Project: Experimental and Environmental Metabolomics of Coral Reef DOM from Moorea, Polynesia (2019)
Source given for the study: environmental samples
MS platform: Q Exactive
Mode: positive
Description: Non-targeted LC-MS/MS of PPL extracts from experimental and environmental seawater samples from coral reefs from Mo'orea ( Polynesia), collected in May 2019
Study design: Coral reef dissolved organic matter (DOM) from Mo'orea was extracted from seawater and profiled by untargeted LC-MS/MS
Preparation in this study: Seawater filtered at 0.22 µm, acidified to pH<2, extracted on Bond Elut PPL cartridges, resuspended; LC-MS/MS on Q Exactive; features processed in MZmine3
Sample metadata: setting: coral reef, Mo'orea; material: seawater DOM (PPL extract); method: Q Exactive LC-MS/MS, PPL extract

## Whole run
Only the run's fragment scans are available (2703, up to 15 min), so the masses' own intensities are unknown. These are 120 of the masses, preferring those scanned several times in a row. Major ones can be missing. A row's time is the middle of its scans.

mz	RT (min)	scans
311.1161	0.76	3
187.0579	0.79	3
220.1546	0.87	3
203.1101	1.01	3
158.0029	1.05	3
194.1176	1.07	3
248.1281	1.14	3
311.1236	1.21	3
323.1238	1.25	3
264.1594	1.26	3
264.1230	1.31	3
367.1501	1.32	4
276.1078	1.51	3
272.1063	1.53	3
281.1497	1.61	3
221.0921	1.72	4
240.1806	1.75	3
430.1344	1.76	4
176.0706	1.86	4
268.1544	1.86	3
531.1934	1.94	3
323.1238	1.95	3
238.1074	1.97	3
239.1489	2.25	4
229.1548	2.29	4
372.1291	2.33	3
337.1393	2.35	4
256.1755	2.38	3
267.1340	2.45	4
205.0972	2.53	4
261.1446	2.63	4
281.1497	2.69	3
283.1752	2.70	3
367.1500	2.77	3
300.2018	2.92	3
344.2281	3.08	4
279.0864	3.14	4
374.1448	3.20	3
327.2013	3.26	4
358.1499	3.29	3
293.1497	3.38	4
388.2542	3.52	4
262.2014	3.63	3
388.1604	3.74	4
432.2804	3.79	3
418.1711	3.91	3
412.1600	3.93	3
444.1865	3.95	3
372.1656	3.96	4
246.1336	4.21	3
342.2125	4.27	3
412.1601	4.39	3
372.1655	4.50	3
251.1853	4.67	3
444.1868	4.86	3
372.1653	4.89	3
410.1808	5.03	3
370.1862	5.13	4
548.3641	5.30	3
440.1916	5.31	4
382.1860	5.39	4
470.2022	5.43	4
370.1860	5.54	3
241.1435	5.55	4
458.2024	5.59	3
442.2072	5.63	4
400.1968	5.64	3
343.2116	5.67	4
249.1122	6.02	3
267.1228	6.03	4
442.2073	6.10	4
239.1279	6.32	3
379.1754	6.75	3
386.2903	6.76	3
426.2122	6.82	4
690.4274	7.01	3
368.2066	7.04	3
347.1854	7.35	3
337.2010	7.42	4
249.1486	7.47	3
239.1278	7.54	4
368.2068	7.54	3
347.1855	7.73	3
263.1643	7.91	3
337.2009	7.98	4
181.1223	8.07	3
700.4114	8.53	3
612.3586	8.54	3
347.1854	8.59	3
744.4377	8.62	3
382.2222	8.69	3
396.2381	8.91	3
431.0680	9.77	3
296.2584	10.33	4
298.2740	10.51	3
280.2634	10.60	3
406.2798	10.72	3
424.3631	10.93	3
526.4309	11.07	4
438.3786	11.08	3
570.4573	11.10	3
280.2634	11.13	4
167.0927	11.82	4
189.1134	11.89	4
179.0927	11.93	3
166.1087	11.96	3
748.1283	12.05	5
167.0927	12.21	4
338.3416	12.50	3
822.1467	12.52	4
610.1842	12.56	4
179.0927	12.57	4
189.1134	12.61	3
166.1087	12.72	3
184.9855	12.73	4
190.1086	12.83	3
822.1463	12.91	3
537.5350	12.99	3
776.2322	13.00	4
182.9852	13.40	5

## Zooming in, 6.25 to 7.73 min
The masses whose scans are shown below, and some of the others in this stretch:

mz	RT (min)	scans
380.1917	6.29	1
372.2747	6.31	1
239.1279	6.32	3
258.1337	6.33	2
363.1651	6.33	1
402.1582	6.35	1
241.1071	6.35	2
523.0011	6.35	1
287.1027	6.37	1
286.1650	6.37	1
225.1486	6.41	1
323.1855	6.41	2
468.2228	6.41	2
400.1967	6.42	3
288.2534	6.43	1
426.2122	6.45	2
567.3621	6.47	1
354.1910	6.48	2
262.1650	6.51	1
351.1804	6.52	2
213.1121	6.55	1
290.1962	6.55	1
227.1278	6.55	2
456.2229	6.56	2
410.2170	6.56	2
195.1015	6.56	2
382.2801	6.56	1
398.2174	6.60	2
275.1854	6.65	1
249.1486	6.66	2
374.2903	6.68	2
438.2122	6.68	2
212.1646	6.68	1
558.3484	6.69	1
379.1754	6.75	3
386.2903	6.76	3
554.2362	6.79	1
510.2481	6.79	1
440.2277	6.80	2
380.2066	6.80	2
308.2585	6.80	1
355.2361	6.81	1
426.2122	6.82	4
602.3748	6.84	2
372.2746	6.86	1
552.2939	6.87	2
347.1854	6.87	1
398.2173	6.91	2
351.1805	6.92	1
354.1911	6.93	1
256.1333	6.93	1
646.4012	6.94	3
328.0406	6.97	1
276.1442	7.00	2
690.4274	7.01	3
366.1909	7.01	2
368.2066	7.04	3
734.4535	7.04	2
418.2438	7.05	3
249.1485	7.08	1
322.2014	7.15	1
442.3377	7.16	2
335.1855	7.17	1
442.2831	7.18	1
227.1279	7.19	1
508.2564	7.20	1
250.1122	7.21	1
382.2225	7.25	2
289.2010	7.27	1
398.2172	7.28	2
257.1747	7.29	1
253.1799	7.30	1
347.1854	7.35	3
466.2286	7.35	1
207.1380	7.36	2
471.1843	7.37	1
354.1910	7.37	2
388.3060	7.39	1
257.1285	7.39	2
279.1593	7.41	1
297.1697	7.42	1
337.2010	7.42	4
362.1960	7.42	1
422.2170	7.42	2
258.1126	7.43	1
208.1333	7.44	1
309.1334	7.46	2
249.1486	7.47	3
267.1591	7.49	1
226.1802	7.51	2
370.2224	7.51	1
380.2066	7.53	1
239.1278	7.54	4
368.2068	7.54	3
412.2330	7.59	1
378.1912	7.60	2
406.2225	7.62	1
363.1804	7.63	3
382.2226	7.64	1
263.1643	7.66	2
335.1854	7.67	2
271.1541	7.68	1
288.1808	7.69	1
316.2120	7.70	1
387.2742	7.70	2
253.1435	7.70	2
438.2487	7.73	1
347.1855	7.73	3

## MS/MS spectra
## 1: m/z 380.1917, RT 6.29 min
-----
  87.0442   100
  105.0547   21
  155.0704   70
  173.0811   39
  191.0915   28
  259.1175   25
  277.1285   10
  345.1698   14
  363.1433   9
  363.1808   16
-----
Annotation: [M+NH4]+ of C16H26O9; best candidate, uncertain: CC(O)CC(=O)OC(C)CC(=O)OC(C)CC(=O)OC(C)CC(=O)O. Class: Carboxylic acids and derivatives.
Ranked candidates for C16H26O9 [M+NH4]+:
- CC(O)CC(=O)OC(C)CC(=O)OC(C)CC(=O)OC(C)CC(=O)O (0.70)
- other (0.30)
Peak assignments:
- 277.1285 C12H21O7+ (C4H9NO2 lost)
- 259.1175 C12H19O6+ (C4H11NO3 lost)
- 191.0915 C8H15O5+ (C8H15NO4 lost)
- 173.0811 C8H13O4+
- 155.0704 C8H11O3+
- 105.0547 C4H9O3+
- 87.0442 C4H7O2+

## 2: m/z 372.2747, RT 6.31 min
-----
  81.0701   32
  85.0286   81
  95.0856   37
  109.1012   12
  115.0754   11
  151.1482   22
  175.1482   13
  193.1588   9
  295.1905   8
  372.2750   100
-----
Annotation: acylcarnitine; CAR 13:1;O; C20H37NO5; [M+H]+. The places of the oxygens and of any double bond are not determined.
Peak assignments:
- 372.2750 C20H38NO5+ precursor
- 295.1905 C17H27O4+
- 193.1588 C13H21O+ (C7H17NO4 lost)
- 175.1482 C13H19+
- 151.1482 C11H19+
- 115.0754 C6H11O2+
- 109.1012 C8H13+
- 95.0856 C7H11+
- 85.0286 C4H5O2+
- 81.0701 C6H9+

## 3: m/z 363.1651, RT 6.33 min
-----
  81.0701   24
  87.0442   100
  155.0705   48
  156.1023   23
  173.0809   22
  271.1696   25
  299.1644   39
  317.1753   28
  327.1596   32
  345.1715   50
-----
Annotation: Elutes with scan 1, and the two masses fit one molecule, C16H26O9, as [M+NH4]+ there and [M+H]+ here. Tentatively CC(O)CC(=O)OC(C)CC(=O)OC(C)CC(=O)OC(C)CC(=O)O or a related isomer (C16H26O9, [M+H]+).
Ranked candidates for C16H26O9 [M+H]+:
- CC(O)CC(=O)OC(C)CC(=O)OC(C)CC(=O)OC(C)CC(=O)O (0.35)
- other (0.65)
Peak assignments:
- 173.0809 C8H13O4+ (C8H14O5 lost)
- 155.0705 C8H11O3+
- 87.0442 C4H7O2+
- 81.0701 C6H9+

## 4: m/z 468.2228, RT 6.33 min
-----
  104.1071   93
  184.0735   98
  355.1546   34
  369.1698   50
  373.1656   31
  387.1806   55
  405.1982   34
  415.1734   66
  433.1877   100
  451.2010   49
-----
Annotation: Small ions: 104.1071 C5H14NO+. Commonly read as 104.1071 (choline), though other structures fit. Formula: undetermined. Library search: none.

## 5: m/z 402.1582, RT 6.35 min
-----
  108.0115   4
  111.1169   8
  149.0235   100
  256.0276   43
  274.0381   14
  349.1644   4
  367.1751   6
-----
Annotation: Likely formula C18H27NO7S ([M+H]+, ion C18H28NO7S+). Class: Benzene and substituted derivatives.
Peak assignments:
- 274.0381 C10H12NO6S+ (C8H16O lost)
- 256.0276 C10H10NO5S+ (C8H18O2 lost)
- 149.0235 C8H5O3+
- 111.1169 C8H15+
- 108.0115 C2H6NO2S+

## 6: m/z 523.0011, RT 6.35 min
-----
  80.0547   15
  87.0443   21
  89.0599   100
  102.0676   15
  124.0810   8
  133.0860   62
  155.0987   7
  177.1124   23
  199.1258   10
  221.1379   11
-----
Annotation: Small ions: 133.0860 C6H13O3+, 89.0599 C4H9O2+, 87.0443 C4H7O2+. Commonly read as 133.0860 (polyethylene glycol unit), 89.0599 (polyethylene glycol unit), though other structures fit. Formula: undetermined. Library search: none.

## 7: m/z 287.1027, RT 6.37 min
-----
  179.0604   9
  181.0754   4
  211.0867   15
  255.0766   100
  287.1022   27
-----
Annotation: Likely formula C15H14N2O4 ([M+H]+, ion C15H15N2O4+). Class: Harmala alkaloids.
Ranked candidates for C15H14N2O4 [M+H]+:
- COC(OC)c1nc(C(=O)O)cc2c1[nH]c1ccccc12 (in silico) (0.19)
- other (0.81)
Peak assignments:
- 287.1022 C15H15N2O4+ precursor
- 255.0766 C14H11N2O3+ (CH4O lost)
- 211.0867 C13H11N2O+ (C2H4O3 lost)
- 181.0754 C12H9N2+ (C3H6O4 lost)
- 179.0604 C12H7N2+ (C3H8O4 lost)

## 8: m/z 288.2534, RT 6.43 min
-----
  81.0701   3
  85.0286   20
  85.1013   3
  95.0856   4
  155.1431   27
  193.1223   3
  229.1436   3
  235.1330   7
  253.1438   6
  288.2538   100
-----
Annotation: The ion is C16H34NO3+.
Peak assignments:
- 288.2538 C16H34NO3+ precursor
- 155.1431 C10H19O+ (C6H15NO2 lost)
- 95.0856 C7H11+
- 85.1013 C6H13+
- 85.0286 C4H5O2+
- 81.0701 C6H9+

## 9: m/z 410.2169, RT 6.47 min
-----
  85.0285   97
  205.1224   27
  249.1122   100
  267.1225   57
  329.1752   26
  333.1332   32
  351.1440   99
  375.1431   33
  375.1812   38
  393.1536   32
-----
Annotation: Mass differences fit C3H9N to 351.1440. Formula candidates: C21H32NO7+, score 0.82. If right, neutral C21H28O7, [M+NH4]+. If C21H32NO7+: assigned ions: 375.1812 C21H27O6+, 351.1440 C18H23O7+, 333.1332 C18H21O6+, 329.1752 C20H25O4+, 267.1225 C14H19O5+, 249.1122 C14H17O4+, 205.1224 C13H17O2+, 85.0285 C4H5O2+. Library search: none.

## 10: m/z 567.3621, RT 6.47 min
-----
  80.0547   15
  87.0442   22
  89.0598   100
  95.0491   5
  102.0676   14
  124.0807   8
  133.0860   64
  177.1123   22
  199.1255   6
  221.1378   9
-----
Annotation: Small ions: 133.0860 C6H13O3+, 89.0598 C4H9O2+, 87.0442 C4H7O2+. Commonly read as 133.0860 (polyethylene glycol unit), 89.0598 (polyethylene glycol unit), though other structures fit. Formula candidates: C28H52N2NaO8+, score 0.15. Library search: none.

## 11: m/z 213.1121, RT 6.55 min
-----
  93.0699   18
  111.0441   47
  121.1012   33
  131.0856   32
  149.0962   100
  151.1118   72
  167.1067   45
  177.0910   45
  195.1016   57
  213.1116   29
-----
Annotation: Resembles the [M+H]+ spectrum of Loliolide (CC1(C)CC(O)CC2(C)OC(=O)C=C12, m/z 197.1172); the precursor differs by +O. Ion C11H17O4+, neutral C11H16O4. The scaffold is a hypothesis.
Peak assignments:
- 213.1116 C11H17O4+ precursor
- 195.1016 C11H15O3+ (H2O lost)
- 177.0910 C11H13O2+ (2 H2O lost)
- 167.1067 C10H15O2+ (CH2O2 lost)
- 151.1118 C10H15O+ (CH2O3 lost)
- 149.0962 C10H13O+ (CH2O2 + H2O lost)
- 131.0856 C10H11+
- 111.0441 C6H7O2+ (C5H10O2 lost)
- 93.0699 C7H9+ (C4H8O4 lost)

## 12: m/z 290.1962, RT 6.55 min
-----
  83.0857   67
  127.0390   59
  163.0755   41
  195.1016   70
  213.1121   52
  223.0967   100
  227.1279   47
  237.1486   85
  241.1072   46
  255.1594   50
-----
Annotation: Likely formula C14H24O5 ([M+NH4]+, ion C14H28NO5+). A better scan would help confirm this.
Peak assignments:
- 255.1594 C14H23O4+ (H2O + NH3 lost)
- 237.1486 C14H21O3+ (2 H2O + NH3 lost)
- 227.1279 C12H19O4+
- 213.1121 C11H17O4+
- 195.1016 C11H15O3+
- 127.0390 C6H7O3+
- 83.0857 C6H11+

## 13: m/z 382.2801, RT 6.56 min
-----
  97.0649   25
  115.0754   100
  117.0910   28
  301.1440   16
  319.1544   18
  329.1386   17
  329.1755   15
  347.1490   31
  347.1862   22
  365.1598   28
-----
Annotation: Likely formula C18H36O7 ([M+NH4]+, ion C18H40NO7+). Some main peaks are unassigned, so the spectrum may be mixed.

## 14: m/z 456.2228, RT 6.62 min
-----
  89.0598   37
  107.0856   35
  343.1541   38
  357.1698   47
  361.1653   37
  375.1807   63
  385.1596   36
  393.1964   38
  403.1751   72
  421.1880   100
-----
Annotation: The ion is C22H34NO9+.
Peak assignments:
- 403.1751 C22H27O7+ (2 H2O + NH3 lost)
- 375.1807 C21H27O6+
- 361.1653 C20H25O6+
- 357.1698 C21H25O5+
- 343.1541 C20H23O5+
- 107.0856 C8H11+
- 89.0598 C4H9O2+

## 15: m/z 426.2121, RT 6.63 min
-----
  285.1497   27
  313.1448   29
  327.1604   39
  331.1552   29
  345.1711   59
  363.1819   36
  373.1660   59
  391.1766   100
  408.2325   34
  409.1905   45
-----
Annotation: Likely formula C21H28O8 ([M+NH4]+, ion C21H32NO8+).

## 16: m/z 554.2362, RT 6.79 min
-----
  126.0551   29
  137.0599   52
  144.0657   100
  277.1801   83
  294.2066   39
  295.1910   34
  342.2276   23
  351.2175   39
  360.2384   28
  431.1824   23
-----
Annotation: Small ions: 144.0657 C6H10NO3+, 137.0599 C8H9O2+, 126.0551 C6H8NO2+. Formula candidates: C23H41NO12P+, score 0.47; C28H37NNaO9+, score 0.13. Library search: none.

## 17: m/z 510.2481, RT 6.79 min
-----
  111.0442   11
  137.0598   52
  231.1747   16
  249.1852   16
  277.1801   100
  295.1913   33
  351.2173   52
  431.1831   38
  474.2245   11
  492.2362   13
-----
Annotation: Formula candidates: C29H36NO7+, score 0.84. If right, neutral C29H35NO7, [M+H]+. If C29H36NO7+: fragment formulas: 351.2173 C20H31O5+, 295.1913 C17H27O4+, 277.1801 C17H25O3+, 249.1852 C16H25O2+, 231.1747 C16H23O+, 137.0598 C8H9O2+, 111.0442 C6H7O2+. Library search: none.

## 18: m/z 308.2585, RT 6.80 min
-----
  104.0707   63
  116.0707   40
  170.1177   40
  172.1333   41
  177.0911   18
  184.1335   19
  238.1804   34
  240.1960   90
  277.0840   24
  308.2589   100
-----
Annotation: Tentative composition C19H34NO2+.
Peak assignments:
- 308.2589 C19H34NO2+ precursor
- 240.1960 C14H26NO2+ (C5H8 lost)
- 238.1804 C14H24NO2+ (C5H10 lost)
- 184.1335 C10H18NO2+ (C9H16 lost)
- 172.1333 C9H18NO2+ (C10H16 lost)
- 170.1177 C9H16NO2+ (C10H18 lost)
- 116.0707 C5H10NO2+ (C14H24 lost)
- 104.0707 C4H10NO2+

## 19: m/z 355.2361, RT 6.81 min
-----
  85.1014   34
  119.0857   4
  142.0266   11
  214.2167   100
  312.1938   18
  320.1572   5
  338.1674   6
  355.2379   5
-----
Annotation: Mass differences fit C2H8NO4P to 214.2167. Small ions: 85.1014 C6H13+. Formula: undetermined. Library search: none.

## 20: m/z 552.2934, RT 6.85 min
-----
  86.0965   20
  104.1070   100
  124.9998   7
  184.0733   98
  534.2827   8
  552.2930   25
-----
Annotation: Formula candidates: C30H43NNaO7+, score 0.76. If right, neutral C30H43NO7, [M+Na]+. If C30H43NNaO7+: peaks explained: 534.2827 C30H41NNaO6+, 104.1070 C5H14NO+, 86.0965 C5H12N+. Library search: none.

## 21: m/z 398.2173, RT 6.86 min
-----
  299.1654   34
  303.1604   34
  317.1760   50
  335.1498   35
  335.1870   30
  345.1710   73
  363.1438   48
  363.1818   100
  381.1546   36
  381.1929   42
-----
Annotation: Likely formula C20H28O7 ([M+NH4]+, ion C20H32NO7+).

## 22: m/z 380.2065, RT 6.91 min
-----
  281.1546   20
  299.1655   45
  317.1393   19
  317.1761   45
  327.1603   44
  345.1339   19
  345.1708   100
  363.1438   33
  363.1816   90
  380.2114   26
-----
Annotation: Likely formula C20H26O6 ([M+NH4]+, ion C20H30NO6+).

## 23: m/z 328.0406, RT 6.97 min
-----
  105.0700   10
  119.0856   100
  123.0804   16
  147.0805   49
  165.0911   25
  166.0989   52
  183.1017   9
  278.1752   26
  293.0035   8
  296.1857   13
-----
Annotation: Small ions: 123.0804 C8H11O+, 119.0856 C9H11+, 105.0700 C8H9+. Formula candidates: C14H15ClNO4S+, score 0.38. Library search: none.

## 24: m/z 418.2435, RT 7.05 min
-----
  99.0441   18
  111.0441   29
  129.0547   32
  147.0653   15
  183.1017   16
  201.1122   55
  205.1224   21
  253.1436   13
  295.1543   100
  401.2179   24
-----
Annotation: The ion is C20H36NO8+.
Peak assignments:
- 401.2179 C20H33O8+ (NH3 lost)
- 253.1436 C14H21O4+ (C6H15NO4 lost)
- 205.1224 C13H17O2+
- 201.1122 C10H17O4+
- 183.1017 C10H15O3+
- 147.0653 C6H11O4+
- 129.0547 C6H9O3+
- 111.0441 C6H7O2+
- 99.0441 C5H7O2+

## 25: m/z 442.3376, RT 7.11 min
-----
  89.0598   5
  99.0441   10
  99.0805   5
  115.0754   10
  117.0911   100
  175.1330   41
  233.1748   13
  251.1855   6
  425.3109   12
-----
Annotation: Likely PPG (7), CC(O)COC(C)COC(C)COC(C)COC(C)COC(C)COC(C)CO (C21H44O8, [M+NH4]+). Class: Organooxygen compounds.
Ranked candidates for C21H44O8 [M+NH4]+:
- PPG (7), CC(O)COC(C)COC(C)COC(C)COC(C)COC(C)COC(C)CO (0.73)
- CC(O)COCC(C)OCC(C)OCC(C)OCC(C)OCC(C)OCC(C)O (0.04)
- other (0.23)
Peak assignments:
- 425.3109 C21H45O8+ (NH3 lost)
- 251.1855 C12H27O5+ (C9H21NO3 lost)
- 233.1748 C12H25O4+
- 175.1330 C9H19O3+
- 117.0911 C6H13O2+
- 115.0754 C6H11O2+
- 99.0805 C6H11O+
- 99.0441 C5H7O2+
- 89.0598 C4H9O2+ from *COC(C)CO

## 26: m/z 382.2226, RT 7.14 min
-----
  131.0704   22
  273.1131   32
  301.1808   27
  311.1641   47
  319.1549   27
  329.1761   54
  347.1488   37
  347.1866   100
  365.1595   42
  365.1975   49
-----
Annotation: Likely formula C20H28O6 ([M+NH4]+, ion C20H32NO6+).
Peak assignments:
- 319.1549 C18H23O5+
- 311.1641 C20H23O3+
- 301.1808 C19H25O3+
- 131.0704 C6H11O3+

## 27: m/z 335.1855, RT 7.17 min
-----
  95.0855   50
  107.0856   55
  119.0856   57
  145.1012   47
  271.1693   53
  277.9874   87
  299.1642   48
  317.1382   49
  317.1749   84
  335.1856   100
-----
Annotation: The ion is C19H27O5+.
Peak assignments:
- 335.1856 C19H27O5+ precursor
- 317.1749 C19H25O4+ (H2O lost)
- 299.1642 C19H23O3+ (2 H2O lost)
- 271.1693 C18H23O2+ (CH2O2 + H2O lost)
- 145.1012 C11H13+ (C8H14O5 lost)
- 119.0856 C9H11+
- 107.0856 C8H11+
- 95.0855 C7H11+

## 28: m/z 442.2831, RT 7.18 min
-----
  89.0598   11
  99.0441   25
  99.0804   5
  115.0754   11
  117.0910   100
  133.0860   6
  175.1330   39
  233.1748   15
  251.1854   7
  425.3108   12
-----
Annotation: Small ions: 133.0860 C6H13O3+, 117.0910 C6H13O2+, 115.0754 C6H11O2+, 99.0804 C6H11O+, 99.0441 C5H7O2+, 89.0598 C4H9O2+. Formula candidates: C20H44NO7S+, score 0.14. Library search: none.

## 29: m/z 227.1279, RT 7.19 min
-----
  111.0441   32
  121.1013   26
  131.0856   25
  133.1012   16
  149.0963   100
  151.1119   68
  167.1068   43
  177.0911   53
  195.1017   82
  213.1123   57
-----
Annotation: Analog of Methyl jasmonate (CCC=CCC1C(=O)CCC1CC(=O)OC); mass difference +1.9793, +O -CH2. Ion C12H19O4+, neutral C12H18O4. The scaffold is a hypothesis.
Peak assignments:
- 195.1017 C11H15O3+ (CH4O lost)
- 177.0911 C11H13O2+
- 167.1068 C10H15O2+ (C2H4O2 lost)
- 151.1119 C10H15O+ (C2H4O3 lost)
- 149.0963 C10H13O+ (C2H6O3 lost)
- 133.1012 C10H13+ (C2H6O4 lost)
- 131.0856 C10H11+
- 121.1013 C9H13+ (C3H6O4 lost)
- 111.0441 C6H7O2+ (C6H12O2 lost)

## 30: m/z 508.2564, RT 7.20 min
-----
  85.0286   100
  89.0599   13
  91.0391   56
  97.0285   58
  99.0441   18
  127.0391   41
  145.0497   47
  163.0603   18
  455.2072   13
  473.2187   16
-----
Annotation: Tentative composition C23H42NO9S+. A better scan would help confirm this.
Ranked candidates for C23H38O9S [M+NH4]+:
- O=S(=O)(O)c1ccc(CCCCCCCCCCCOC2OC(CO)C(O)C(O)C2O)cc1 (in silico) (0.10)
- other (0.90)
Peak assignments:
- 163.0603 C6H11O5+
- 145.0497 C6H9O4+
- 127.0391 C6H7O3+
- 99.0441 C5H7O2+
- 97.0285 C5H5O2+
- 91.0391 C3H7O3+
- 89.0599 C4H9O2+
- 85.0286 C4H5O2+

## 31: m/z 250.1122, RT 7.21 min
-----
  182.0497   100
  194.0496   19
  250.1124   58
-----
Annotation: [M+H]+ of C11H15N5S; best candidate, uncertain: N-(3-methylbut-2-enyl)-2-methylsulfanyl-7H-purin-6-amine, CSc1nc(NCC=C(C)C)c2[nH]cnc2n1.
Ranked candidates for C11H15N5S [M+H]+:
- N-(3-methylbut-2-enyl)-2-methylsulfanyl-7H-purin-6-amine, CSc1nc(NCC=C(C)C)c2[nH]cnc2n1 (0.61)
- other (0.39)
Peak assignments:
- 250.1124 C11H16N5S+ precursor
- 194.0496 C7H8N5S+ (C4H8 lost)
- 182.0497 C6H8N5S+ (C5H8 lost)

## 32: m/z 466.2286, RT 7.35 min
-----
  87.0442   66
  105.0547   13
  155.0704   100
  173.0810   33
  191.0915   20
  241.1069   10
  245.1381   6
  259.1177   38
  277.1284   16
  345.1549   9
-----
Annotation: Likely CC(O)CC(=O)OC(C)CC(=O)OC(C)CC(=O)OC(C)CC(=O)OC(C)CC(=O)O (C20H32O11, [M+NH4]+). Class: Carboxylic acids and derivatives.
Ranked candidates for C20H32O11 [M+NH4]+:
- CC(O)CC(=O)OC(C)CC(=O)OC(C)CC(=O)OC(C)CC(=O)OC(C)CC(=O)O (0.73)
- other (0.27)
Peak assignments:
- 345.1549 C16H25O8+ (C4H11NO3 lost)
- 277.1284 C12H21O7+ (C8H15NO4 lost)
- 259.1177 C12H19O6+
- 245.1381 C12H21O5+
- 241.1069 C12H17O5+
- 191.0915 C8H15O5+
- 173.0810 C8H13O4+
- 155.0704 C8H11O3+
- 105.0547 C4H9O3+
- 87.0442 C4H7O2+

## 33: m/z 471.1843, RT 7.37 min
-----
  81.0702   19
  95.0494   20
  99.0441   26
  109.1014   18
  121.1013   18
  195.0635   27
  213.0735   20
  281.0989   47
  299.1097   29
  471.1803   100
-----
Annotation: Comes out with scan 32, and the two masses fit one molecule, C20H32O11, as [M+NH4]+ there and [M+Na]+ here. From this scan alone: Small ions: 121.1013 C9H13+, 109.1014 C8H13+, 99.0441 C5H7O2+, 95.0494 C6H7O+, 81.0702 C6H9+. Formula: undetermined. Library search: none.

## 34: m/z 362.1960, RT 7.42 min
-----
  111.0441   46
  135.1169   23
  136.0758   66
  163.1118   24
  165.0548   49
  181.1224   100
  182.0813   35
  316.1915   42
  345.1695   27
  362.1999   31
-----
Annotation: The ion is C20H28NO5+. Class: Carboxylic acids and derivatives.
Peak assignments:
- 362.1999 C20H28NO5+ precursor
- 345.1695 C20H25O5+ (NH3 lost)
- 316.1915 C19H26NO3+ (CH2O2 lost)
- 182.0813 C9H12NO3+ (C11H16O2 lost)
- 181.1224 C11H17O2+ (C9H11NO3 lost)
- 165.0548 C9H9O3+ (C11H19NO2 lost)
- 163.1118 C11H15O+ (C9H13NO4 lost)
- 136.0758 C8H10NO+
- 135.1169 C10H15+
- 111.0441 C6H7O2+

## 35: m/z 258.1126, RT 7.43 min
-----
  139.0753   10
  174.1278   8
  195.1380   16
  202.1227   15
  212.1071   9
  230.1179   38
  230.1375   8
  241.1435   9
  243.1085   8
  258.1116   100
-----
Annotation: Tentative composition C15H16NO3+.
Peak assignments:
- 258.1116 C15H16NO3+ precursor
- 230.1179 C14H16NO2+ (CO lost)
- 212.1071 C14H14NO+ (CH2O2 lost)
- 202.1227 C13H16NO+ (C2O2 lost)
- 174.1278 C12H16N+ (C3O3 lost)
- 139.0753 C8H11O2+ (C7H5NO lost)

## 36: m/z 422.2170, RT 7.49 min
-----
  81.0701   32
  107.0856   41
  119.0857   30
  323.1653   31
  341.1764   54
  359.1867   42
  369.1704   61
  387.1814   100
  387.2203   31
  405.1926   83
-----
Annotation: The ion is C22H32NO7+.
Peak assignments:
- 387.1814 C22H27O6+ (H2O + NH3 lost)
- 369.1704 C22H25O5+ (2 H2O + NH3 lost)
- 119.0857 C9H11+
- 107.0856 C8H11+
- 81.0701 C6H9+

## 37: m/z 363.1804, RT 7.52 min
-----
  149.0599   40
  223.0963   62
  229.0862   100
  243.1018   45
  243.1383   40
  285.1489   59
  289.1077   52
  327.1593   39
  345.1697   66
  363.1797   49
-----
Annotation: The ion is C20H27O6+.
Peak assignments:
- 363.1797 C20H27O6+ precursor
- 345.1697 C20H25O5+ (H2O lost)
- 327.1593 C20H23O4+ (2 H2O lost)
- 289.1077 C16H17O5+ (C4H10O lost)
- 285.1489 C18H21O3+ (C2H6O3 lost)
- 243.1383 C16H19O2+ (C4H8O4 lost)
- 243.1018 C15H15O3+ (C5H12O3 lost)
- 229.0862 C14H13O3+ (C6H14O3 lost)
- 223.0963 C12H15O4+ (C8H12O2 lost)
- 149.0599 C9H9O2+

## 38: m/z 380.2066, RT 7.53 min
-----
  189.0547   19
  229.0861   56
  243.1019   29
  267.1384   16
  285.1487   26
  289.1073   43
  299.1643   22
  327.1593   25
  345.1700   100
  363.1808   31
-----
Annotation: Likely formula C20H26O6 ([M+NH4]+, ion C20H30NO6+).
Peak assignments:
- 363.1808 C20H27O6+ (NH3 lost)
- 345.1700 C20H25O5+ (H2O + NH3 lost)
- 327.1593 C20H23O4+ (2 H2O + NH3 lost)
- 299.1643 C19H23O3+
- 285.1487 C18H21O3+
- 267.1384 C18H19O2+
- 189.0547 C11H9O3+ (C9H21NO3 lost)

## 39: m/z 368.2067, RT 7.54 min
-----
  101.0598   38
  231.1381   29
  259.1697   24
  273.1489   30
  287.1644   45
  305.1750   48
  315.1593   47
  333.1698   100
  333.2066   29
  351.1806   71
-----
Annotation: Likely formula C19H26O6 ([M+NH4]+, ion C19H30NO6+).
Peak assignments:
- 351.1806 C19H27O6+ (NH3 lost)
- 333.1698 C19H25O5+ (H2O + NH3 lost)
- 315.1593 C19H23O4+ (2 H2O + NH3 lost)
- 305.1750 C18H25O4+ (CH5NO2 lost)
- 287.1644 C18H23O3+
- 273.1489 C17H21O3+
- 259.1697 C17H23O2+ (C2H7NO4 lost)
- 231.1381 C15H19O2+ (C4H11NO4 lost)
- 101.0598 C5H9O2+

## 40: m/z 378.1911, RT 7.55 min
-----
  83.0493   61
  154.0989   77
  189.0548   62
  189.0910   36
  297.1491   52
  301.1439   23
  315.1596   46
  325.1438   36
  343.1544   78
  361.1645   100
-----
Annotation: Likely formula C20H24O6 ([M+NH4]+, ion C20H28NO6+).
Peak assignments:
- 361.1645 C20H25O6+ (NH3 lost)
- 343.1544 C20H23O5+ (H2O + NH3 lost)
- 325.1438 C20H21O4+ (2 H2O + NH3 lost)
- 315.1596 C19H23O4+ (CH5NO2 lost)
- 301.1439 C18H21O4+ (C2H7NO2 lost)
- 297.1491 C19H21O3+
- 189.0910 C12H13O2+ (C8H15NO4 lost)
- 189.0548 C11H9O3+ (C9H19NO3 lost)
- 83.0493 C5H7O+

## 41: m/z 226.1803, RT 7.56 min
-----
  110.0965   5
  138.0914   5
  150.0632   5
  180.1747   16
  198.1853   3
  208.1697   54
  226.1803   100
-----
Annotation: Likely formula C13H23NO2 ([M+H]+, ion C13H24NO2+).
Peak assignments:
- 226.1803 C13H24NO2+ precursor
- 208.1697 C13H22NO+ (H2O lost)
- 198.1853 C12H24NO+ (CO lost)
- 180.1747 C12H22N+ (CH2O2 lost)
- 138.0914 C8H12NO+ (C5H12O lost)
- 110.0965 C7H12N+ (C6H12O2 lost)

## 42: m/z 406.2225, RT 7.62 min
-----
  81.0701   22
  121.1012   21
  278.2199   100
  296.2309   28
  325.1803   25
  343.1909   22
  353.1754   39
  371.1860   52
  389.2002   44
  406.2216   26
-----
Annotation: Likely formula C22H28O6 ([M+NH4]+, ion C22H32NO6+).
Peak assignments:
- 406.2216 C22H32NO6+ precursor
- 371.1860 C22H27O5+ (H2O + NH3 lost)
- 353.1754 C22H25O4+ (2 H2O + NH3 lost)
- 343.1909 C21H27O4+ (CH5NO2 lost)
- 325.1803 C21H25O3+
- 121.1012 C9H13+
- 81.0701 C6H9+

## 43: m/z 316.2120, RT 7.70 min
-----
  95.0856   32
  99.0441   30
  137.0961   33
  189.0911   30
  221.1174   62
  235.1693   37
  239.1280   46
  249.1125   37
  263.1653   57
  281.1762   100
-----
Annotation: Likely formula C16H26O5 ([M+NH4]+, ion C16H30NO5+).
Ranked candidates for C16H26O5 [M+NH4]+:
- Artemether, COC1OC2OC3(C)CCC4C(C)CCC(C1C)C24OO3 (0.44)
- CC1CCC2C(C)C(O)OC3OC4(C)CCC1C32COO4 (0.13)
- CC1CCC2C(C)C(C)(O)OC3OC4(C)CCC1C32OO4 (0.07)
- CC1CCC2C(C)C(O)OC3OC4(C)CCCC1C32OO4 (0.06)
- CC1C(CCO)OC2OC3(C)CCC4CCCC1C42OO3 (0.06)
- other (0.24)
Peak assignments:
- 239.1280 C13H19O4+
- 235.1693 C15H23O2+
- 221.1174 C13H17O3+
- 137.0961 C9H13O+ (C7H17NO4 lost)
- 99.0441 C5H7O2+
- 95.0856 C7H11+

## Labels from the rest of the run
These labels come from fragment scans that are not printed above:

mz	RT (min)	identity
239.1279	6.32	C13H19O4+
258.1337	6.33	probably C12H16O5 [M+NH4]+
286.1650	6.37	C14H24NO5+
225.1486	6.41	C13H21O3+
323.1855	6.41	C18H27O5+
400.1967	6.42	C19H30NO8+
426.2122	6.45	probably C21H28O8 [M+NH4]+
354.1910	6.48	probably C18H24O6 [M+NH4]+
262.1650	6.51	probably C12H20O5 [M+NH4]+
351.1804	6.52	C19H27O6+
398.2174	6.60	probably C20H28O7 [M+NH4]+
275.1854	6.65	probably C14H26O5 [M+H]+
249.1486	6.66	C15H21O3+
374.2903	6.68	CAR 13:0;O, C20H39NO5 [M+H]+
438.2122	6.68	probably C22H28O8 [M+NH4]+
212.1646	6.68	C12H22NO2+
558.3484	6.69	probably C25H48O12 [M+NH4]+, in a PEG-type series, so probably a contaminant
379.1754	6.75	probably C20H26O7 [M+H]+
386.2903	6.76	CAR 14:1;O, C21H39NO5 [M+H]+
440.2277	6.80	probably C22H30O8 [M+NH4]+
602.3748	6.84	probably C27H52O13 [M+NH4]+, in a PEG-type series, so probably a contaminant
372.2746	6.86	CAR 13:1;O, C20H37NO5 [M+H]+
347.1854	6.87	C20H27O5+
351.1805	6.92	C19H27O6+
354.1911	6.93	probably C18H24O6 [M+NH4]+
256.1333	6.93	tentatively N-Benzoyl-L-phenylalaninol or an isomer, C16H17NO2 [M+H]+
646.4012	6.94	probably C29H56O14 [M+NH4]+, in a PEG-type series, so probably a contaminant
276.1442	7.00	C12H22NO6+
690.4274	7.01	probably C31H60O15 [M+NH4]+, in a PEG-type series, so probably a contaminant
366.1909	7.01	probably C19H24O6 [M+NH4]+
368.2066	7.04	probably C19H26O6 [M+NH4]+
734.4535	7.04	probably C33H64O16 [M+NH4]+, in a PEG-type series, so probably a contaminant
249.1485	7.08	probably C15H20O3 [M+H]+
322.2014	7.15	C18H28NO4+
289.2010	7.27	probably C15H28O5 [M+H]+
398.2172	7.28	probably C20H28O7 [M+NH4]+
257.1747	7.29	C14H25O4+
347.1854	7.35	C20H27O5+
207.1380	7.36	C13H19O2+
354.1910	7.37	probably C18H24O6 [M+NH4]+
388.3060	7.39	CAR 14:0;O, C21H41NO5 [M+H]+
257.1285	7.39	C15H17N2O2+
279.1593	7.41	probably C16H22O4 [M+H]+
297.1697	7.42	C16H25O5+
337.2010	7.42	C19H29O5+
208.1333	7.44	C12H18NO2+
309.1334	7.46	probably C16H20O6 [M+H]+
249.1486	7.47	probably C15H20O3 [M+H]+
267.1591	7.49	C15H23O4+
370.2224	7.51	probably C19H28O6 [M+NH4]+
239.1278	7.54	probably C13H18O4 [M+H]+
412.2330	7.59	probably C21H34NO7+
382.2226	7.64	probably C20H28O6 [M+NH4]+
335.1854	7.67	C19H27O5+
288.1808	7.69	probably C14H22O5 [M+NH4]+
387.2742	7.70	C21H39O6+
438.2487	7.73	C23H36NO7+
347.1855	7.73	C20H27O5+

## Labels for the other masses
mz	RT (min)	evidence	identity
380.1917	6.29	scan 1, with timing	probably [M+NH4]+ of the molecule that gives 363.1651 (C16H26O9)
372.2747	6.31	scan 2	CAR 13:1;O, C20H37NO5 [M+H]+
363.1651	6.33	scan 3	tentatively CC(O)CC(=O)OC(C)CC(=O)OC(C)CC(=O)OC(C)CC(=O)O or an isomer, C16H26O9 [M+H]+
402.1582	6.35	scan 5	probably C18H27NO7S [M+H]+
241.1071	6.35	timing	probably [M+H]+ of the molecule that gives 258.1337 (C12H16O5)
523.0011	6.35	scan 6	unknown
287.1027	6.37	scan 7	probably C15H14N2O4 [M+H]+
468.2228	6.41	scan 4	unknown
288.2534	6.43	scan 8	C16H34NO3+
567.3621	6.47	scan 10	unknown
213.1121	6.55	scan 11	probably C11H16O4 [M+H]+
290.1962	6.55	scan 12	probably C14H24O5 [M+NH4]+
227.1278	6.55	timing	probably [M+H-H2O]+ of the molecule that gives 262.1650 (C12H20O5)
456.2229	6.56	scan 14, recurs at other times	C22H34NO9+ (perhaps background, or a peak's tail)
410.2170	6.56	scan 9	unknown
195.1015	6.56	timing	probably [M+H-H2O]+ of the molecule that gives 213.1121 (C11H16O4)
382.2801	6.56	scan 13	probably C18H36O7 [M+NH4]+ (the spectrum may be mixed)
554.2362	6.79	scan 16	unknown
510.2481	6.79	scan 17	unknown
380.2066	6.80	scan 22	probably C20H26O6 [M+NH4]+
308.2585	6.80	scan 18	tentatively C19H34NO2+
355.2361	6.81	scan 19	unknown
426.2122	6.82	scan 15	probably C21H28O8 [M+NH4]+
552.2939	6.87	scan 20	unknown
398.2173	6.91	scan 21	probably C20H28O7 [M+NH4]+
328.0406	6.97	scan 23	unknown
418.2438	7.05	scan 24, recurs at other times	C20H36NO8+ (perhaps background, or a peak's tail)
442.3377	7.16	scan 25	likely PPG (7), C21H44O8 [M+NH4]+, usually a lab contaminant
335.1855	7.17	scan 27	C19H27O5+
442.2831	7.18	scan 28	unknown
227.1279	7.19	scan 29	C12H19O4+
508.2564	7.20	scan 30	tentatively C23H42NO9S+
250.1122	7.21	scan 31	tentatively N-(3-methylbut-2-enyl)-2-methylsulfanyl-7H-purin-6-amine, C11H15N5S [M+H]+
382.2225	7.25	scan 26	probably C20H28O6 [M+NH4]+
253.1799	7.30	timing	probably [M+H-2H2O]+ of the molecule that gives 289.2010 (C15H28O5)
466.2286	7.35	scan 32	likely CC(O)CC(=O)OC(C)CC(=O)OC(C)CC(=O)OC(C)CC(=O)OC(C)CC(=O)O, C20H32O11 [M+NH4]+
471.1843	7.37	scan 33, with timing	probably [M+Na]+ of the molecule that gives 466.2286 (C20H32O11)
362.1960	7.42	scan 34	C20H28NO5+
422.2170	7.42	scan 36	C22H32NO7+
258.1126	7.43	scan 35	tentatively C15H16NO3+
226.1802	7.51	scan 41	probably C13H23NO2 [M+H]+
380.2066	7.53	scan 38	probably C20H26O6 [M+NH4]+
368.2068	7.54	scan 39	probably C19H26O6 [M+NH4]+
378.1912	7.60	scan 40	probably C20H24O6 [M+NH4]+
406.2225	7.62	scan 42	probably C22H28O6 [M+NH4]+
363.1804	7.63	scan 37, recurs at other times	C20H27O6+ (perhaps background, or a peak's tail)
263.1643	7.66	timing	probably [M+H-2H2O]+ of the molecule that gives 316.2120 (C16H26O5)
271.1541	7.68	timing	probably [M+H]+ of the molecule that gives 288.1808 (C14H22O5)
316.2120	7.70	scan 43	probably C16H26O5 [M+NH4]+
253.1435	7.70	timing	probably [M+H-H2O]+ of the molecule that gives 288.1808 (C14H22O5)

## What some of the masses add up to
- At 6.33 min, 2 masses probably come from one molecule, C12H16O5: 258.1337 [M+NH4]+ and 241.1071 [M+H]+.
- At 6.33 min, 2 masses probably come from one molecule, tentatively CC(O)CC(=O)OC(C)CC(=O)OC(C)CC(=O)OC(C)CC(=O)O or an isomer (C16H26O9): 363.1651 [M+H]+ and 380.1917 [M+NH4]+.
- At 6.51 min, 2 masses probably come from one molecule, C12H20O5: 262.1650 [M+NH4]+ and 227.1278 [M+H-H2O]+.
- At 6.55 min, 2 masses probably come from one molecule, C11H16O4: 213.1121 [M+H]+ and 195.1015 [M+H-H2O]+.
- At 7.27 min, 2 masses probably come from one molecule, C15H28O5: 289.2010 [M+H]+ and 253.1799 [M+H-2H2O]+.
- At 7.35 min, 2 masses probably come from one molecule, likely CC(O)CC(=O)OC(C)CC(=O)OC(C)CC(=O)OC(C)CC(=O)OC(C)CC(=O)O (C20H32O11): 466.2286 [M+NH4]+ and 471.1843 [M+Na]+.
- At 7.69 min, 3 masses probably come from one molecule, C14H22O5: 288.1808 [M+NH4]+, 271.1541 [M+H]+ and 253.1435 [M+H-H2O]+.
- At 7.70 min, 2 masses probably come from one molecule, C16H26O5: 316.2120 [M+NH4]+ and 263.1643 [M+H-2H2O]+.